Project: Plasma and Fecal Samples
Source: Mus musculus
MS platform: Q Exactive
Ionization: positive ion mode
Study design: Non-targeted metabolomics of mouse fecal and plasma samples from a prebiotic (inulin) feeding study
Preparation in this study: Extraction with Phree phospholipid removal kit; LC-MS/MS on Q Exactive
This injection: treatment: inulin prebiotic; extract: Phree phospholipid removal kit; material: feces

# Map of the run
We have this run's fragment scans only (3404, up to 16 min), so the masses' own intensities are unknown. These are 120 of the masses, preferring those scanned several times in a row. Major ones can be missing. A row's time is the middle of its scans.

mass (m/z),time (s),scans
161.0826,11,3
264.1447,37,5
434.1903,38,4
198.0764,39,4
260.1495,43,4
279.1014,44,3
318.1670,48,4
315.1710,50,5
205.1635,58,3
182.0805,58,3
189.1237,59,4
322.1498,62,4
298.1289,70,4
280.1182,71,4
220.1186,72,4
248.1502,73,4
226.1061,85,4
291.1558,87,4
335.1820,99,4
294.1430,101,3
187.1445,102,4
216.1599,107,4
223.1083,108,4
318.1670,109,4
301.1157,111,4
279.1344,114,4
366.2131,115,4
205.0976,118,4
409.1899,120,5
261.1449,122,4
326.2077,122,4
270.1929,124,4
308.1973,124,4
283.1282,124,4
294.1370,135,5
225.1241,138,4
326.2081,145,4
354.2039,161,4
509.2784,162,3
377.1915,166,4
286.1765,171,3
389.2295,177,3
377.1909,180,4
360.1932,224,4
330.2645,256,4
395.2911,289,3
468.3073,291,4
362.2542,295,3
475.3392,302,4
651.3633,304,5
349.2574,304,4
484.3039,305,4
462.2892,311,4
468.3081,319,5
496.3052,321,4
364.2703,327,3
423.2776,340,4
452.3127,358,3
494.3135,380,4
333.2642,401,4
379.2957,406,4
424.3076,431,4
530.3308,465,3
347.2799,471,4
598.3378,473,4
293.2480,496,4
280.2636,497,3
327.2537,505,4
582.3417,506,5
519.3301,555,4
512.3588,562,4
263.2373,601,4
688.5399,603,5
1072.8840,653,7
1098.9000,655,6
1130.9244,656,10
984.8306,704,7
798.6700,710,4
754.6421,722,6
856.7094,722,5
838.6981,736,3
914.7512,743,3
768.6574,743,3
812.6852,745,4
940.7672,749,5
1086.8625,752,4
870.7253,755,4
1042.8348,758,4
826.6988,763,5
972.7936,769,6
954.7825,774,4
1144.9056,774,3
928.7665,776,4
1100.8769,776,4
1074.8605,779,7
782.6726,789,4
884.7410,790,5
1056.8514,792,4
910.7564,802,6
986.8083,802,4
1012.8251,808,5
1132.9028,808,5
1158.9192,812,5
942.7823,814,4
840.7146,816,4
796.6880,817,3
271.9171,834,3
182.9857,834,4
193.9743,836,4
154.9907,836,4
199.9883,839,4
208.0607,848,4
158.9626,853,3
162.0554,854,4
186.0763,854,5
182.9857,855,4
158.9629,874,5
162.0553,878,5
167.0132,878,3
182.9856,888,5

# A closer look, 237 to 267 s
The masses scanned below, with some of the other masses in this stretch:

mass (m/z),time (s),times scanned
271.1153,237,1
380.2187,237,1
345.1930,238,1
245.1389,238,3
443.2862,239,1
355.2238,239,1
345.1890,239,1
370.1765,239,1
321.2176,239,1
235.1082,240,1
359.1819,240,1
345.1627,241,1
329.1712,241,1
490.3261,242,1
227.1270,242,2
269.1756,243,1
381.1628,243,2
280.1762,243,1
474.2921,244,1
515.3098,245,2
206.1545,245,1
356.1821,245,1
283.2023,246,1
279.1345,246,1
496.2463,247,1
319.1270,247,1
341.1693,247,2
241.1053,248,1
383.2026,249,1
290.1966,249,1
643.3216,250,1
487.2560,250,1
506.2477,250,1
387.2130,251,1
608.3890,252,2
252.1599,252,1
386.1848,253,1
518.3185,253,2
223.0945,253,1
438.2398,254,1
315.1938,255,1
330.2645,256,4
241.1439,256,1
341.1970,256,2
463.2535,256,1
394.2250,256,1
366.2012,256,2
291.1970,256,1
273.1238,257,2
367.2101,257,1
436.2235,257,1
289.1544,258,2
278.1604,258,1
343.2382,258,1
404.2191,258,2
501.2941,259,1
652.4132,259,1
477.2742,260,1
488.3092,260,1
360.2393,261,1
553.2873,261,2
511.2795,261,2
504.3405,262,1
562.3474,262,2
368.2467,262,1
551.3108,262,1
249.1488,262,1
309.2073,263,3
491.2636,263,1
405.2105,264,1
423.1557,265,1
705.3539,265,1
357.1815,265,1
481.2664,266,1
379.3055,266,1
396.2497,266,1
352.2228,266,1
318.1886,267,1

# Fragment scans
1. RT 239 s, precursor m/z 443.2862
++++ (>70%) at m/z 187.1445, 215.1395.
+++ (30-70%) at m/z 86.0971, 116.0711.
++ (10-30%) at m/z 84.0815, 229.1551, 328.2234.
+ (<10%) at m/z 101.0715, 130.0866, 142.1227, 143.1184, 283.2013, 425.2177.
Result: Likely formula C21H38N4O6 ([M+H]+, ion C21H39N4O6+). (p = 0.97).
Candidates for C21H38N4O6 [M+H]+, with the chance of each: 0.07 CCC(C)C(NC(=O)C(N)C(C)O)C(=O)NC(C(=O)N1CCCC1C(=O)O)C(C)CC (in silico) | 0.04 CCC(C)C(NC(=O)C(N)C(C)O)C(=O)NC(CC(C)C)C(=O)N1CCCC1C(=O)O (in silico) | 0.89 none of these
Assigned peaks: 84.0815 = C5H10N+ | 86.0971 = C5H12N+ | 101.0715 = C4H9N2O+ | 116.0711 = C5H10NO2+ | 130.0866 = C6H12NO2+ | 187.1445 = C9H19N2O2+ | 215.1395 = C10H19N2O3+ | 229.1551 = C11H21N2O3+ | 328.2234 = C16H30N3O4+ (C5H9NO2 lost)

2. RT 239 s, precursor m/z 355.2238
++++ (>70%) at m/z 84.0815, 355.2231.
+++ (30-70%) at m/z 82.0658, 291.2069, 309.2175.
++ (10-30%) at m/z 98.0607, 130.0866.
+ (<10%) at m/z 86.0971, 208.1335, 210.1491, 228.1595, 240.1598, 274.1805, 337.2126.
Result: Best ion formula, uncertain: C18H31N2O5+. Another ion of the same compound would help confirm this. (p = 0.86).
Assigned peaks: 82.0658 = C5H8N+ | 84.0815 = C5H10N+ | 98.0607 = C5H8NO+ | 130.0866 = C6H12NO2+ | 208.1335 = C12H18NO2+ (C6H13NO3 lost) | 210.1491 = C12H20NO2+ (C6H11NO3 lost) | 228.1595 = C12H22NO3+ (C6H9NO2 lost) | 274.1805 = C17H24NO2+ | 291.2069 = C17H27N2O2+ (CH2O2 + H2O lost) | 309.2175 = C17H29N2O3+ (CH2O2 lost) | 337.2126 = C18H29N2O4+ (H2O lost) | 355.2231 = C18H31N2O5+ precursor

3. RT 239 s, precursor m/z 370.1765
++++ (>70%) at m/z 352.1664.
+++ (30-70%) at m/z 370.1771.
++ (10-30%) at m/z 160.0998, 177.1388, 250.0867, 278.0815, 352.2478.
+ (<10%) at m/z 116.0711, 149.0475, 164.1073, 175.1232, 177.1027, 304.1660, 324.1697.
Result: Likely formula C20H23N3O4 ([M+H]+, ion C20H24N3O4+). (p = 0.76).
Assigned peaks: 116.0711 = C5H10NO2+ | 160.0998 = C10H12N2+• | 164.1073 = C10H14NO+ | 175.1232 = C11H15N2+ (C9H9NO4 lost) | 177.1027 = C10H13N2O+ (C10H11NO3 lost) | 177.1388 = C11H17N2+ (C9H7NO4 lost) | 250.0867 = C16H12NO2+ (C4H12N2O2 lost) | 278.0815 = C17H12NO3+ | 304.1660 = C16H22N3O3+ (C4H2O lost) | 324.1697 = C19H22N3O2+ (CH2O2 lost) | 352.1664 = C20H22N3O3+ (H2O lost) | 370.1771 = C20H24N3O4+ precursor

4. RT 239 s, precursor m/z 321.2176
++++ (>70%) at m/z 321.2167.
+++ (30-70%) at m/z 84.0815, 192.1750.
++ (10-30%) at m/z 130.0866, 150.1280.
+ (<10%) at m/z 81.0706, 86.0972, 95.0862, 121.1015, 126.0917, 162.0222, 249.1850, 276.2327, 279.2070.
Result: Best ion formula, uncertain: C18H29N2O3+. (p = 0.70).
Assigned peaks: 81.0706 = C6H9+ | 84.0815 = C5H10N+ | 86.0972 = C5H12N+ | 95.0862 = C7H11+ | 121.1015 = C9H13+ | 126.0917 = C7H12NO+ (C11H17NO2 lost) | 130.0866 = C6H12NO2+ (C12H17NO lost) | 150.1280 = C10H16N+ (C8H13NO3 lost) | 192.1750 = C13H22N+ (C5H7NO3 lost) | 249.1850 = C16H25O2+ (C2H4N2O lost) | 279.2070 = C16H27N2O2+ (C2H2O lost) | 321.2167 = C18H29N2O3+ precursor

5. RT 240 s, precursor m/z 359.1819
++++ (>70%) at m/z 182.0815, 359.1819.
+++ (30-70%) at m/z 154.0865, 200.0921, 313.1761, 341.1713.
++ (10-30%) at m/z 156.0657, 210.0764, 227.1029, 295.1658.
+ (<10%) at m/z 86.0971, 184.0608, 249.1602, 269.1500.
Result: Likely formula C16H26N2O7 ([M+H]+, ion C16H27N2O7+). (p = 0.96).
Assigned peaks: 86.0971 = C5H12N+ | 154.0865 = C8H12NO2+ | 156.0657 = C7H10NO3+ | 182.0815 = C9H12NO3+ (C7H15NO4 lost) | 184.0608 = C8H10NO4+ (C8H17NO3 lost) | 200.0921 = C9H14NO4+ (C7H13NO3 lost) | 210.0764 = C10H12NO4+ (C6H15NO3 lost) | 227.1029 = C10H15N2O4+ (C6H12O3 lost) | 249.1602 = C14H21N2O2+ (C2H6O5 lost) | 269.1500 = C13H21N2O4+ (C3H6O3 lost) | 295.1658 = C15H23N2O4+ (CH2O2 + H2O lost) | 313.1761 = C15H25N2O5+ (CH2O2 lost) | 341.1713 = C16H25N2O6+ (H2O lost) | 359.1819 = C16H27N2O7+ precursor

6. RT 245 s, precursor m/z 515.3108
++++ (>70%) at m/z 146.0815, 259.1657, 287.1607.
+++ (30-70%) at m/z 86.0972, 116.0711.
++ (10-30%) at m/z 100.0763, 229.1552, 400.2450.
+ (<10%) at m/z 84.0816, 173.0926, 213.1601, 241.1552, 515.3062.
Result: Fragments with one fitting formula: 146.0815 C6H12NO3+, 116.0711 C5H10NO2+, 100.0763 C5H10NO+, 86.0972 C5H12N+, 84.0816 C5H10N+. Candidate ion formulas, none certain: C29H43N2O6+ 0.19. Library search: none.

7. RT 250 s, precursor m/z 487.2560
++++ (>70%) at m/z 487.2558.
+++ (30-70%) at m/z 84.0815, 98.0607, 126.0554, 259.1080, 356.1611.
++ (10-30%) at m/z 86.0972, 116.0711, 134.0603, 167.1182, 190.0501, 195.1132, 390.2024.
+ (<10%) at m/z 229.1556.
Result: Candidate ion formulas, none certain: C25H35N4O6+ 0.56. If right, neutral C25H34N4O6, [M+H]+. Assuming C25H35N4O6+: fragment formulas: 390.2024 C20H28N3O5+, 356.1611 C19H22N3O4+, 259.1080 C14H15N2O3+, 229.1556 C11H21N2O3+, 195.1132 C10H15N2O2+, 190.0501 C10H8NO3+, 167.1182 C9H15N2O+, 134.0603 C8H8NO+, 126.0554 C6H8NO2+, 116.0711 C5H10NO2+, 98.0607 C5H8NO+, 86.0972 C5H12N+, 84.0815 C5H10N+. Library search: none.

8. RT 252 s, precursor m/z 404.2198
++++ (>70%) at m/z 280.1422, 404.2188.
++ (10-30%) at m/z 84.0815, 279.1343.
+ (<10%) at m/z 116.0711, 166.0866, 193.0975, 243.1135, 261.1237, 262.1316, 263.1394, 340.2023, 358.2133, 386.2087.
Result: Fragments with one fitting formula: 84.0815 C5H10N+. Candidate ion formulas, none certain: C21H30N3O5+ 0.32. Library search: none.

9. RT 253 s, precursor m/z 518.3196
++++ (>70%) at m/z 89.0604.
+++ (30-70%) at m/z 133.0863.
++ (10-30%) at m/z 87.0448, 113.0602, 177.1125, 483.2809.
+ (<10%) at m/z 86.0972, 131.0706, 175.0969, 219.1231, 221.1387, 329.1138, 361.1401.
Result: Likely formula C22H44O12 ([M+NH4]+, ion C22H48NO12+). (p = 0.86).
Candidates for C22H44O12 [M+NH4]+, with the chance of each: 0.18 COC(=O)CCOCCOCCOCCOCCOCCOCCOCCOCCOCCO | 0.04 O=CCOCCOCCOCCOCCOCCOCCOCCOCCOCCOCCO (in silico) | 0.78 none of these
Assigned peaks: 87.0448 = C4H7O2+ | 89.0604 = C4H9O2+ | 113.0602 = C6H9O2+ | 131.0706 = C6H11O3+ | 133.0863 = C6H13O3+ | 175.0969 = C8H15O4+ | 177.1125 = C8H17O4+ | 483.2809 = C22H43O11+ (H2O + NH3 lost)

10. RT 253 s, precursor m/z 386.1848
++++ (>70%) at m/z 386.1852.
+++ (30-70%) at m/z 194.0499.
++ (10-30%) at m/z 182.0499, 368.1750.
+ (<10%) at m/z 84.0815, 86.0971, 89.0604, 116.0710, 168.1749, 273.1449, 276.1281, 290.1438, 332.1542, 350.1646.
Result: Precursor loses H2O to 368.1750, 2 H2O to 350.1646, 3 H2O to 332.1542. Fragments with one fitting formula: 168.1749 C11H22N+, 116.0710 C5H10NO2+, 89.0604 C4H9O2+, 86.0971 C5H12N+, 84.0815 C5H10N+. No formula scored well. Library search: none.

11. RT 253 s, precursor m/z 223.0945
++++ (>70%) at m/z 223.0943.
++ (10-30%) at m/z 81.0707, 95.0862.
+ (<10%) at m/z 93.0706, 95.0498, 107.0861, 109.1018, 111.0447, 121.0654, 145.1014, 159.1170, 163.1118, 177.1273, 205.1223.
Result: Fragments with one fitting formula: 111.0447 C6H7O2+, 109.1018 C8H13+, 107.0861 C8H11+, 95.0862 C7H11+, 95.0498 C6H7O+, 93.0706 C7H9+, 81.0707 C6H9+. No formula scored well. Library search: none.

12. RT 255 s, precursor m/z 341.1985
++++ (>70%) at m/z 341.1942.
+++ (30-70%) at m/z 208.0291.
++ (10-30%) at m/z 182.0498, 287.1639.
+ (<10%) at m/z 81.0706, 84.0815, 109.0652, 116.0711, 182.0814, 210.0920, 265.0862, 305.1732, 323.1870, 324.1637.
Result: Likely metal adduct ion. (p = 0.53)

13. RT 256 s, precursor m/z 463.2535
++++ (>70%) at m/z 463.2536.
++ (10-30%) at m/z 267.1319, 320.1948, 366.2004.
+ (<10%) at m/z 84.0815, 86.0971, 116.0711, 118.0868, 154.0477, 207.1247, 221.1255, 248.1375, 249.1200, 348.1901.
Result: Fragments with one fitting formula: 118.0868 C5H12NO2+, 116.0711 C5H10NO2+, 86.0971 C5H12N+, 84.0815 C5H10N+. No formula scored well. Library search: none.

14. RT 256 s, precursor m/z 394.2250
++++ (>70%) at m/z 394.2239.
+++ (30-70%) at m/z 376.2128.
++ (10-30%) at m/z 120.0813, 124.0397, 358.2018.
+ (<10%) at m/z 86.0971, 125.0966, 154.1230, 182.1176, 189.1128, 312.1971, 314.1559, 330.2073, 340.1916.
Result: Best ion formula, uncertain: C21H32NO6+. (p = 0.79).
Assigned peaks: 86.0971 = C5H12N+ | 120.0813 = C8H10N+ | 124.0397 = C6H6NO2+ | 125.0966 = C8H13O+ | 154.1230 = C9H16NO+ | 182.1176 = C10H16NO2+ | 189.1128 = C9H17O4+ | 312.1971 = C20H26NO2+ | 330.2073 = C20H28NO3+ (CH2O2 + H2O lost) | 340.1916 = C21H26NO3+ (3 H2O lost) | 358.2018 = C21H28NO4+ (2 H2O lost) | 376.2128 = C21H30NO5+ (H2O lost) | 394.2239 = C21H32NO6+ precursor

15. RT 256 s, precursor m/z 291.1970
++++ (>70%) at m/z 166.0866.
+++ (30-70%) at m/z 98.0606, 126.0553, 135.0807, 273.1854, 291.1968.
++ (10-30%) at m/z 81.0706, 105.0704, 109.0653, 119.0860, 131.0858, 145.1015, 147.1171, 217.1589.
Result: Best ion formula, uncertain: C18H27O3+. (p = 0.79).
Assigned peaks: 81.0706 = C6H9+ | 105.0704 = C8H9+ (C10H18O3 lost) | 109.0653 = C7H9O+ (C11H18O2 lost) | 119.0860 = C9H11+ (C9H16O3 lost) | 131.0858 = C10H11+ (C8H16O3 lost) | 135.0807 = C9H11O+ (C9H16O2 lost) | 145.1015 = C11H13+ (C7H14O3 lost) | 147.1171 = C11H15+ (C7H12O3 lost) | 217.1589 = C15H21O+ (C3H6O2 lost) | 273.1854 = C18H25O2+ (H2O lost) | 291.1968 = C18H27O3+ precursor

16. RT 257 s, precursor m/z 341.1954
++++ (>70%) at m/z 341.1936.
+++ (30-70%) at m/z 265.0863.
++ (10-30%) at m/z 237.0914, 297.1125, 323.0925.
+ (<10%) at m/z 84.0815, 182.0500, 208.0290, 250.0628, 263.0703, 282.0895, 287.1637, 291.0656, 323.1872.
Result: Likely metal adduct ion. (p = 0.52)

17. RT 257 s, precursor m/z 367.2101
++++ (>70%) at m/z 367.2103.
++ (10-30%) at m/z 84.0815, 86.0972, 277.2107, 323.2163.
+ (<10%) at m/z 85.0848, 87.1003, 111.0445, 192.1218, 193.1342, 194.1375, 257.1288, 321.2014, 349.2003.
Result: Precursor loses H2O to 349.2003. Fragments with one fitting formula: 111.0445 C6H7O2+, 86.0972 C5H12N+, 84.0815 C5H10N+. No formula scored well. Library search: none.

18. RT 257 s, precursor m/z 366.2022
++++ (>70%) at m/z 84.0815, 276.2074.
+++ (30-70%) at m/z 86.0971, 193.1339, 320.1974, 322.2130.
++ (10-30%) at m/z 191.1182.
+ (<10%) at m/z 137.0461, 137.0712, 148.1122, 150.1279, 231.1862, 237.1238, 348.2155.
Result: Likely formula C18H27N3O5 ([M+H]+, ion C18H28N3O5+). A better scan would help confirm this. (p = 0.82).
Assigned peaks: 84.0815 = C5H10N+ | 86.0971 = C5H12N+ | 137.0712 = C7H9N2O+ | 148.1122 = C10H14N+ | 150.1279 = C10H16N+ | 191.1182 = C11H15N2O+ (C7H13NO4 lost) | 193.1339 = C11H17N2O+ (C7H11NO4 lost) | 231.1862 = C15H23N2+ (C3H5NO5 lost) | 237.1238 = C12H17N2O3+ (C6H11NO2 lost) | 276.2074 = C16H26N3O+ (C2H2O4 lost) | 320.1974 = C17H26N3O3+ (CH2O2 lost) | 322.2130 = C17H28N3O3+ (CO2 lost)

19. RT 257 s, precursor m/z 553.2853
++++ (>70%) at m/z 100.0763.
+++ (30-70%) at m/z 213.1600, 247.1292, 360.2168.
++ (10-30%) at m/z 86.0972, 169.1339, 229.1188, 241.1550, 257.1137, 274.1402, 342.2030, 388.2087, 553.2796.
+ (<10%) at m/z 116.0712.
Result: Best ion formula, uncertain: C26H41N4O9+. (p = 0.50).
Assigned peaks: 86.0972 = C5H12N+ | 100.0763 = C5H10NO+ | 116.0712 = C5H10NO2+ | 169.1339 = C9H17N2O+ | 213.1600 = C11H21N2O2+ | 229.1188 = C10H17N2O4+ | 241.1550 = C12H21N2O3+ | 247.1292 = C10H19N2O5+ | 257.1137 = C11H17N2O5+ | 274.1402 = C11H20N3O5+ | 342.2030 = C16H28N3O5+ | 360.2168 = C21H30NO4+ (C5H11N3O5 lost) | 388.2087 = C17H30N3O7+ (C9H11NO2 lost)

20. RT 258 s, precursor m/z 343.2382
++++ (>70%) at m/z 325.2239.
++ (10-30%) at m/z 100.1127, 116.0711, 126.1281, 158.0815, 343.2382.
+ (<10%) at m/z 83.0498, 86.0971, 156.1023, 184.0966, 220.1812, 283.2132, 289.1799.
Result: Fragments with one fitting formula: 126.1281 C8H16N+, 116.0711 C5H10NO2+, 100.1127 C6H14N+. No formula scored well. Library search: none.

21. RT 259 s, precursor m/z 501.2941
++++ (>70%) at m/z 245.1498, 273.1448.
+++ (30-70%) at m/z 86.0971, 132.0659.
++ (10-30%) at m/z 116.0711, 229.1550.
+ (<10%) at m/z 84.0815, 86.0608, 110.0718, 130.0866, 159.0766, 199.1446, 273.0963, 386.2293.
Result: Best ion formula, uncertain: C23H41N4O8+. (p = 0.73).
Assigned peaks: 84.0815 = C5H10N+ | 86.0608 = C4H8NO+ | 86.0971 = C5H12N+ | 116.0711 = C5H10NO2+ | 132.0659 = C5H10NO3+ | 159.0766 = C6H11N2O3+ | 229.1550 = C11H21N2O3+ | 245.1498 = C11H21N2O4+ | 273.1448 = C12H21N2O5+ | 386.2293 = C18H32N3O6+ (C5H9NO2 lost)

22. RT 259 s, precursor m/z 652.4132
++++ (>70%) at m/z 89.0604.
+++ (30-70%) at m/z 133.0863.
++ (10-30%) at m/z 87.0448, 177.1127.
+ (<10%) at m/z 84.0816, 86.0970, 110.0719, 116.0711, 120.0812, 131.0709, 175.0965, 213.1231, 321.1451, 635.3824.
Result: Best ion formula, uncertain: C28H62NO15+. (p = 0.90).
Assigned peaks: 87.0448 = C4H7O2+ | 89.0604 = C4H9O2+ | 131.0709 = C6H11O3+ | 133.0863 = C6H13O3+ | 177.1127 = C8H17O4+

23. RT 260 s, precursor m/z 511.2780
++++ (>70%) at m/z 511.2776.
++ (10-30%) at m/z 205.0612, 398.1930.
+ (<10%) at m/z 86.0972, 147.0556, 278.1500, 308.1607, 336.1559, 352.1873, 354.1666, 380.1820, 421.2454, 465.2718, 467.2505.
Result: Precursor loses CH2O2 to 465.2718. Fragments with one fitting formula: 86.0972 C5H12N+. Candidate ion formulas, none certain: C24H39N4O8+ 0.12. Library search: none.

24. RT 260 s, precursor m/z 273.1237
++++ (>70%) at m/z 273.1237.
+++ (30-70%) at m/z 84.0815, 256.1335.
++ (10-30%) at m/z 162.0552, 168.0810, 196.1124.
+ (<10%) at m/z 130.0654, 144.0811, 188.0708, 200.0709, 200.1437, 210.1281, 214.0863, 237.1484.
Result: Likely formula C15H16N2O3 ([M+H]+, ion C15H17N2O3+). A better scan would help confirm this. (p = 0.82).
Candidates for C15H16N2O3 [M+H]+, with the chance of each: 0.12 N-(2-oxochromen-6-yl)piperidine-2-carboxamide, O=C(Nc1ccc2oc(=O)ccc2c1)C1CCCCN1 | 0.03 1-amino-N-(2-oxochromen-6-yl)cyclopentane-1-carboxamide, NC1(C(=O)Nc2ccc3oc(=O)ccc3c2)CCCC1 | 0.85 none of these
Assigned peaks: 84.0815 = C5H10N+ (C10H7NO3 lost) | 130.0654 = C9H8N+ (C6H9NO3 lost) | 144.0811 = C10H10N+ (C5H7NO3 lost) | 162.0552 = C9H8NO2+ (C6H9NO lost) | 168.0810 = C12H10N+ (C3H7NO3 lost) | 188.0708 = C11H10NO2+ (C4H7NO lost) | 196.1124 = C14H14N+ (CH3NO3 lost) | 214.0863 = C13H12NO2+ (C2H5NO lost) | 273.1237 = C15H17N2O3+ precursor

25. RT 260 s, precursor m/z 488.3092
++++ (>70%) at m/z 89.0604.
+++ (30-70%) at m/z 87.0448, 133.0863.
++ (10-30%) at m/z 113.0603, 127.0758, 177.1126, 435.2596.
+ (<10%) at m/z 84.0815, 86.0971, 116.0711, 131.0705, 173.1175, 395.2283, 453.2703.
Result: Fragments with one fitting formula: 133.0863 C6H13O3+, 127.0758 C7H11O2+, 113.0603 C6H9O2+, 89.0604 C4H9O2+, 87.0448 C4H7O2+, 84.0815 C5H10N+. Candidate ion formulas, none certain: C21H46NO11+ 0.23. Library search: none.

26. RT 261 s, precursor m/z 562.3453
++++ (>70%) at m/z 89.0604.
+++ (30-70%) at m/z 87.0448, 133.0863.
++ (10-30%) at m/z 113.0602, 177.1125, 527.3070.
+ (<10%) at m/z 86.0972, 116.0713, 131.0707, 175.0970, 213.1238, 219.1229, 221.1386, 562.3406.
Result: Best ion formula, uncertain: C24H52NO13+. (p = 0.66).
Candidates for C24H48O13 [M+NH4]+, with the chance of each: 0.26 O=CCOCCOCCOCCOCCOCCOCCOCCOCCOCCOCCOCCO | 0.04 COC(=O)CCOCCOCCOCCOCCOCCOCCOCCOCCOCCOCCO | 0.70 none of these
Assigned peaks: 87.0448 = C4H7O2+ | 89.0604 = C4H9O2+ | 113.0602 = C6H9O2+ | 131.0707 = C6H11O3+ | 133.0863 = C6H13O3+ | 175.0970 = C8H15O4+ | 177.1125 = C8H17O4+ | 527.3070 = C24H47O12+ (H2O + NH3 lost) | 562.3406 = C24H52NO13+ precursor

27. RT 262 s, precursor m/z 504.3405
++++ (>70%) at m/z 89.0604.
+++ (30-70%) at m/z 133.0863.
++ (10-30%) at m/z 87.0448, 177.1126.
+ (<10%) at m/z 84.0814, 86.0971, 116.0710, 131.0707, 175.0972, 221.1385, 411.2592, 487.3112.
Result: Likely formula C22H46O11 ([M+NH4]+, ion C22H50NO11+). (p = 0.99). Likely class: Organooxygen compounds.
Candidates for C22H46O11 [M+NH4]+, with the chance of each: 0.12 CC(O)COC(C)COCCOCCOCCOCCOCCOCCOCCOCCO (in silico) | 0.04 OCCOCCOCCOCCOCCCCOCCOCCOCCOCCOCCO | 0.03 CC(CO)OCC(C)OCCOCCOCCOCCOCCOCCOCCOCCO (in silico) | 0.81 none of these
Assigned peaks: 87.0448 = C4H7O2+ | 89.0604 = C4H9O2+ | 131.0707 = C6H11O3+ | 133.0863 = C6H13O3+ | 177.1126 = C8H17O4+

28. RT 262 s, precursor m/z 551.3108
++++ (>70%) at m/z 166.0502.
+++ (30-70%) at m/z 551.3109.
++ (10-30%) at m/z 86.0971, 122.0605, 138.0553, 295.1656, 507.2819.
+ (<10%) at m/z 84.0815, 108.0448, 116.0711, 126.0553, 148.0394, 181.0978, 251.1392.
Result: Fragments with one fitting formula: 138.0553 C7H8NO2+, 126.0553 C6H8NO2+, 122.0605 C7H8NO+, 116.0711 C5H10NO2+, 86.0971 C5H12N+. No formula scored well. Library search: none.

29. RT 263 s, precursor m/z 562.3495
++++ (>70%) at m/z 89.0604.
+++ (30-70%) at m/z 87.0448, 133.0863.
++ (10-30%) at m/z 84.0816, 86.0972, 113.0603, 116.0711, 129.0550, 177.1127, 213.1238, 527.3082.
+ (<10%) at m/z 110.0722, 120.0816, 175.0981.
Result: Fragments with one fitting formula: 133.0863 C6H13O3+, 129.0550 C6H9O3+, 120.0816 C8H10N+, 116.0711 C5H10NO2+, 113.0603 C6H9O2+, 89.0604 C4H9O2+, 87.0448 C4H7O2+, 86.0972 C5H12N+, 84.0816 C5H10N+. Candidate ion formulas, none certain: C30H48N3O7+ 0.36. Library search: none.

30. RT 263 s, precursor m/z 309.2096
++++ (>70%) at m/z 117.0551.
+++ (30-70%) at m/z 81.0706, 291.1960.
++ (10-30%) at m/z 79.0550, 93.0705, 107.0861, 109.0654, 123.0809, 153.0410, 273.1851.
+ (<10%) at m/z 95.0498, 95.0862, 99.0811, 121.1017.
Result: Fragments with one fitting formula: 121.1017 C9H13+, 109.0654 C7H9O+, 107.0861 C8H11+, 99.0811 C6H11O+, 95.0862 C7H11+, 95.0498 C6H7O+, 93.0705 C7H9+, 81.0706 C6H9+, 79.0550 C6H7+. No formula scored well. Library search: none.

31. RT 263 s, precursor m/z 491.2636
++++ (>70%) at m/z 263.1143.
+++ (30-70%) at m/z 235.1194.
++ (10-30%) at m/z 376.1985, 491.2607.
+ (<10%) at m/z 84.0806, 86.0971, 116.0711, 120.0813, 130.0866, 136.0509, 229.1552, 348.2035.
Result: Fragments with one fitting formula: 116.0711 C5H10NO2+, 86.0971 C5H12N+, 84.0806 C5H10N+. No formula scored well. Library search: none.

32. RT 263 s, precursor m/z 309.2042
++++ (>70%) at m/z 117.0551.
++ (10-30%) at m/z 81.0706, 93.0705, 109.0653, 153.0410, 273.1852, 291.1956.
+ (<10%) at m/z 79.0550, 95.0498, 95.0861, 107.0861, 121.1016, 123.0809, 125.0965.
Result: Best ion formula, uncertain: C18H29O4+. (p = 0.74).
Assigned peaks: 79.0550 = C6H7+ | 81.0706 = C6H9+ | 93.0705 = C7H9+ | 95.0498 = C6H7O+ | 95.0861 = C7H11+ | 107.0861 = C8H11+ | 109.0653 = C7H9O+ | 117.0551 = C5H9O3+ (C13H20O lost) | 121.1016 = C9H13+ (C9H16O4 lost) | 123.0809 = C8H11O+ (C10H18O3 lost) | 125.0965 = C8H13O+ (C10H16O3 lost) | 273.1852 = C18H25O2+ (2 H2O lost) | 291.1956 = C18H27O3+ (H2O lost)

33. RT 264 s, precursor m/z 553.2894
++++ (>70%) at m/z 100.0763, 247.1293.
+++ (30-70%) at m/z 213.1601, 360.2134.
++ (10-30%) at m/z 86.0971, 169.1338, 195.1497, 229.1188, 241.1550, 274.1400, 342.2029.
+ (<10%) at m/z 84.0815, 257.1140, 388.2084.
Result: Best ion formula, uncertain: C26H41N4O9+. (p = 0.50).
Assigned peaks: 84.0815 = C5H10N+ | 86.0971 = C5H12N+ | 100.0763 = C5H10NO+ | 169.1338 = C9H17N2O+ | 195.1497 = C11H19N2O+ | 213.1601 = C11H21N2O2+ | 229.1188 = C10H17N2O4+ | 241.1550 = C12H21N2O3+ | 247.1293 = C10H19N2O5+ | 257.1140 = C11H17N2O5+ | 274.1400 = C11H20N3O5+ | 342.2029 = C16H28N3O5+ | 360.2134 = C16H30N3O6+ (C10H11NO3 lost) | 388.2084 = C17H30N3O7+ (C9H11NO2 lost)

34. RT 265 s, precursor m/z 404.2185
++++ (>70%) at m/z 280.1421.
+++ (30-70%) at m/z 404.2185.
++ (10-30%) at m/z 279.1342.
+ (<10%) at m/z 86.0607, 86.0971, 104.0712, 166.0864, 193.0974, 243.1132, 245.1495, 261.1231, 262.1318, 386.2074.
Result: Candidate ion formulas, none certain: C21H30N3O5+ 0.72. If right, neutral C21H29N3O5, [M+H]+. Assuming C21H30N3O5+: fragments: 386.2074 C21H28N3O4+, 279.1342 C14H19N2O4+, 261.1231 C14H17N2O3+, 193.0974 C10H13N2O2+, 104.0712 C4H10NO2+. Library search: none.

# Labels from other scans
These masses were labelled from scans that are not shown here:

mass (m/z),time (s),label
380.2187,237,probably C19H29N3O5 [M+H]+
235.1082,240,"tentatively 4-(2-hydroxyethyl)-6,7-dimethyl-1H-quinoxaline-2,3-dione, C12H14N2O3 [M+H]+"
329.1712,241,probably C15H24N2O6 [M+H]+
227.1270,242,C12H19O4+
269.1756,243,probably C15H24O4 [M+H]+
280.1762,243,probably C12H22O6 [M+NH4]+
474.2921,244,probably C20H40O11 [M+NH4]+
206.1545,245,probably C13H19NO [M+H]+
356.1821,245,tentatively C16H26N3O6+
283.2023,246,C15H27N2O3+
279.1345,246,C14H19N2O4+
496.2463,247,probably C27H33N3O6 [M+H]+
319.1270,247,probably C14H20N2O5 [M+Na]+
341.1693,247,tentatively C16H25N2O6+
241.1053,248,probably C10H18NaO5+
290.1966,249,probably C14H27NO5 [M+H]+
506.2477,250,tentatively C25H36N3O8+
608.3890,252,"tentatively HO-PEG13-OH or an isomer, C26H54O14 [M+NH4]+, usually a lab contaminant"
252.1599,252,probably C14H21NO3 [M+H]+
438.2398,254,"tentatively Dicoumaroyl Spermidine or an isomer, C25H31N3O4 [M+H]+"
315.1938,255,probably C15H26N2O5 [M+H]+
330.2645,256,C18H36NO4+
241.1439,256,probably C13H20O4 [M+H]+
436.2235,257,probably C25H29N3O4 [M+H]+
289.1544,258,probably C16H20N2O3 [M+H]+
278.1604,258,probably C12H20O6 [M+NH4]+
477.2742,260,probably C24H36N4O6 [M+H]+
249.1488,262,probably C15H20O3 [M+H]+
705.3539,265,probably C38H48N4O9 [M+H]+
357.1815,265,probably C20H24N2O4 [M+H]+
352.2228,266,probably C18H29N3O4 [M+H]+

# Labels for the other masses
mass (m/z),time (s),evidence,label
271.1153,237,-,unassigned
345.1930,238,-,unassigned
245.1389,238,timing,probably [M+H-H2O]+ of the molecule that gives 280.1762 (C12H22O6)
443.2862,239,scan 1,probably C21H38N4O6 [M+H]+
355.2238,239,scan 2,tentatively C18H31N2O5+
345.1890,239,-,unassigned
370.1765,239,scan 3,probably C20H23N3O4 [M+H]+
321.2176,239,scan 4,tentatively C18H29N2O3+
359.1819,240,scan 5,probably C16H26N2O7 [M+H]+
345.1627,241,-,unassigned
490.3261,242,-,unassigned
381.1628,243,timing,probably [M+Na]+ of the molecule that gives 359.1819 (C16H26N2O7)
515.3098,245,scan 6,unassigned
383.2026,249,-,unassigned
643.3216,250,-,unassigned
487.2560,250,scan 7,unassigned
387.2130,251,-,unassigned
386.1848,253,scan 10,unassigned
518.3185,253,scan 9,probably C22H44O12 [M+NH4]+
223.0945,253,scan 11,unassigned
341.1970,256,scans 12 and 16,probably a metal adduct ion
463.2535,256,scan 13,unassigned
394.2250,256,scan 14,tentatively C21H32NO6+
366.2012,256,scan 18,probably C18H27N3O5 [M+H]+
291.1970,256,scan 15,tentatively C18H27O3+
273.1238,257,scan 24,probably C15H16N2O3 [M+H]+
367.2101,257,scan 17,unassigned
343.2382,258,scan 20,unassigned
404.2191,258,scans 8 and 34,unassigned
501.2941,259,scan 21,tentatively C23H41N4O8+
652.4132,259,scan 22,tentatively C28H62NO15+
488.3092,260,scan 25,unassigned
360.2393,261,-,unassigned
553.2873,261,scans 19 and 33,tentatively C26H41N4O9+
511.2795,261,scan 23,unassigned
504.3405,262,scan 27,probably C22H46O11 [M+NH4]+
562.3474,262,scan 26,tentatively C24H52NO13+
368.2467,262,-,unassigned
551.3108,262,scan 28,unassigned
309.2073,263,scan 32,tentatively C18H29O4+
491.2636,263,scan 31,unassigned
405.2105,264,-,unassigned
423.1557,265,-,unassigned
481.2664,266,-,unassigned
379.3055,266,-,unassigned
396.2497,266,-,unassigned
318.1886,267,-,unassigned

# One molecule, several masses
- At 240 s, 2 masses probably come from one molecule, C16H26N2O7: 359.1819 [M+H]+ and 381.1628 [M+Na]+.
- At 243 s, 2 masses probably come from one molecule, C12H22O6: 280.1762 [M+NH4]+ and 245.1389 [M+H-H2O]+.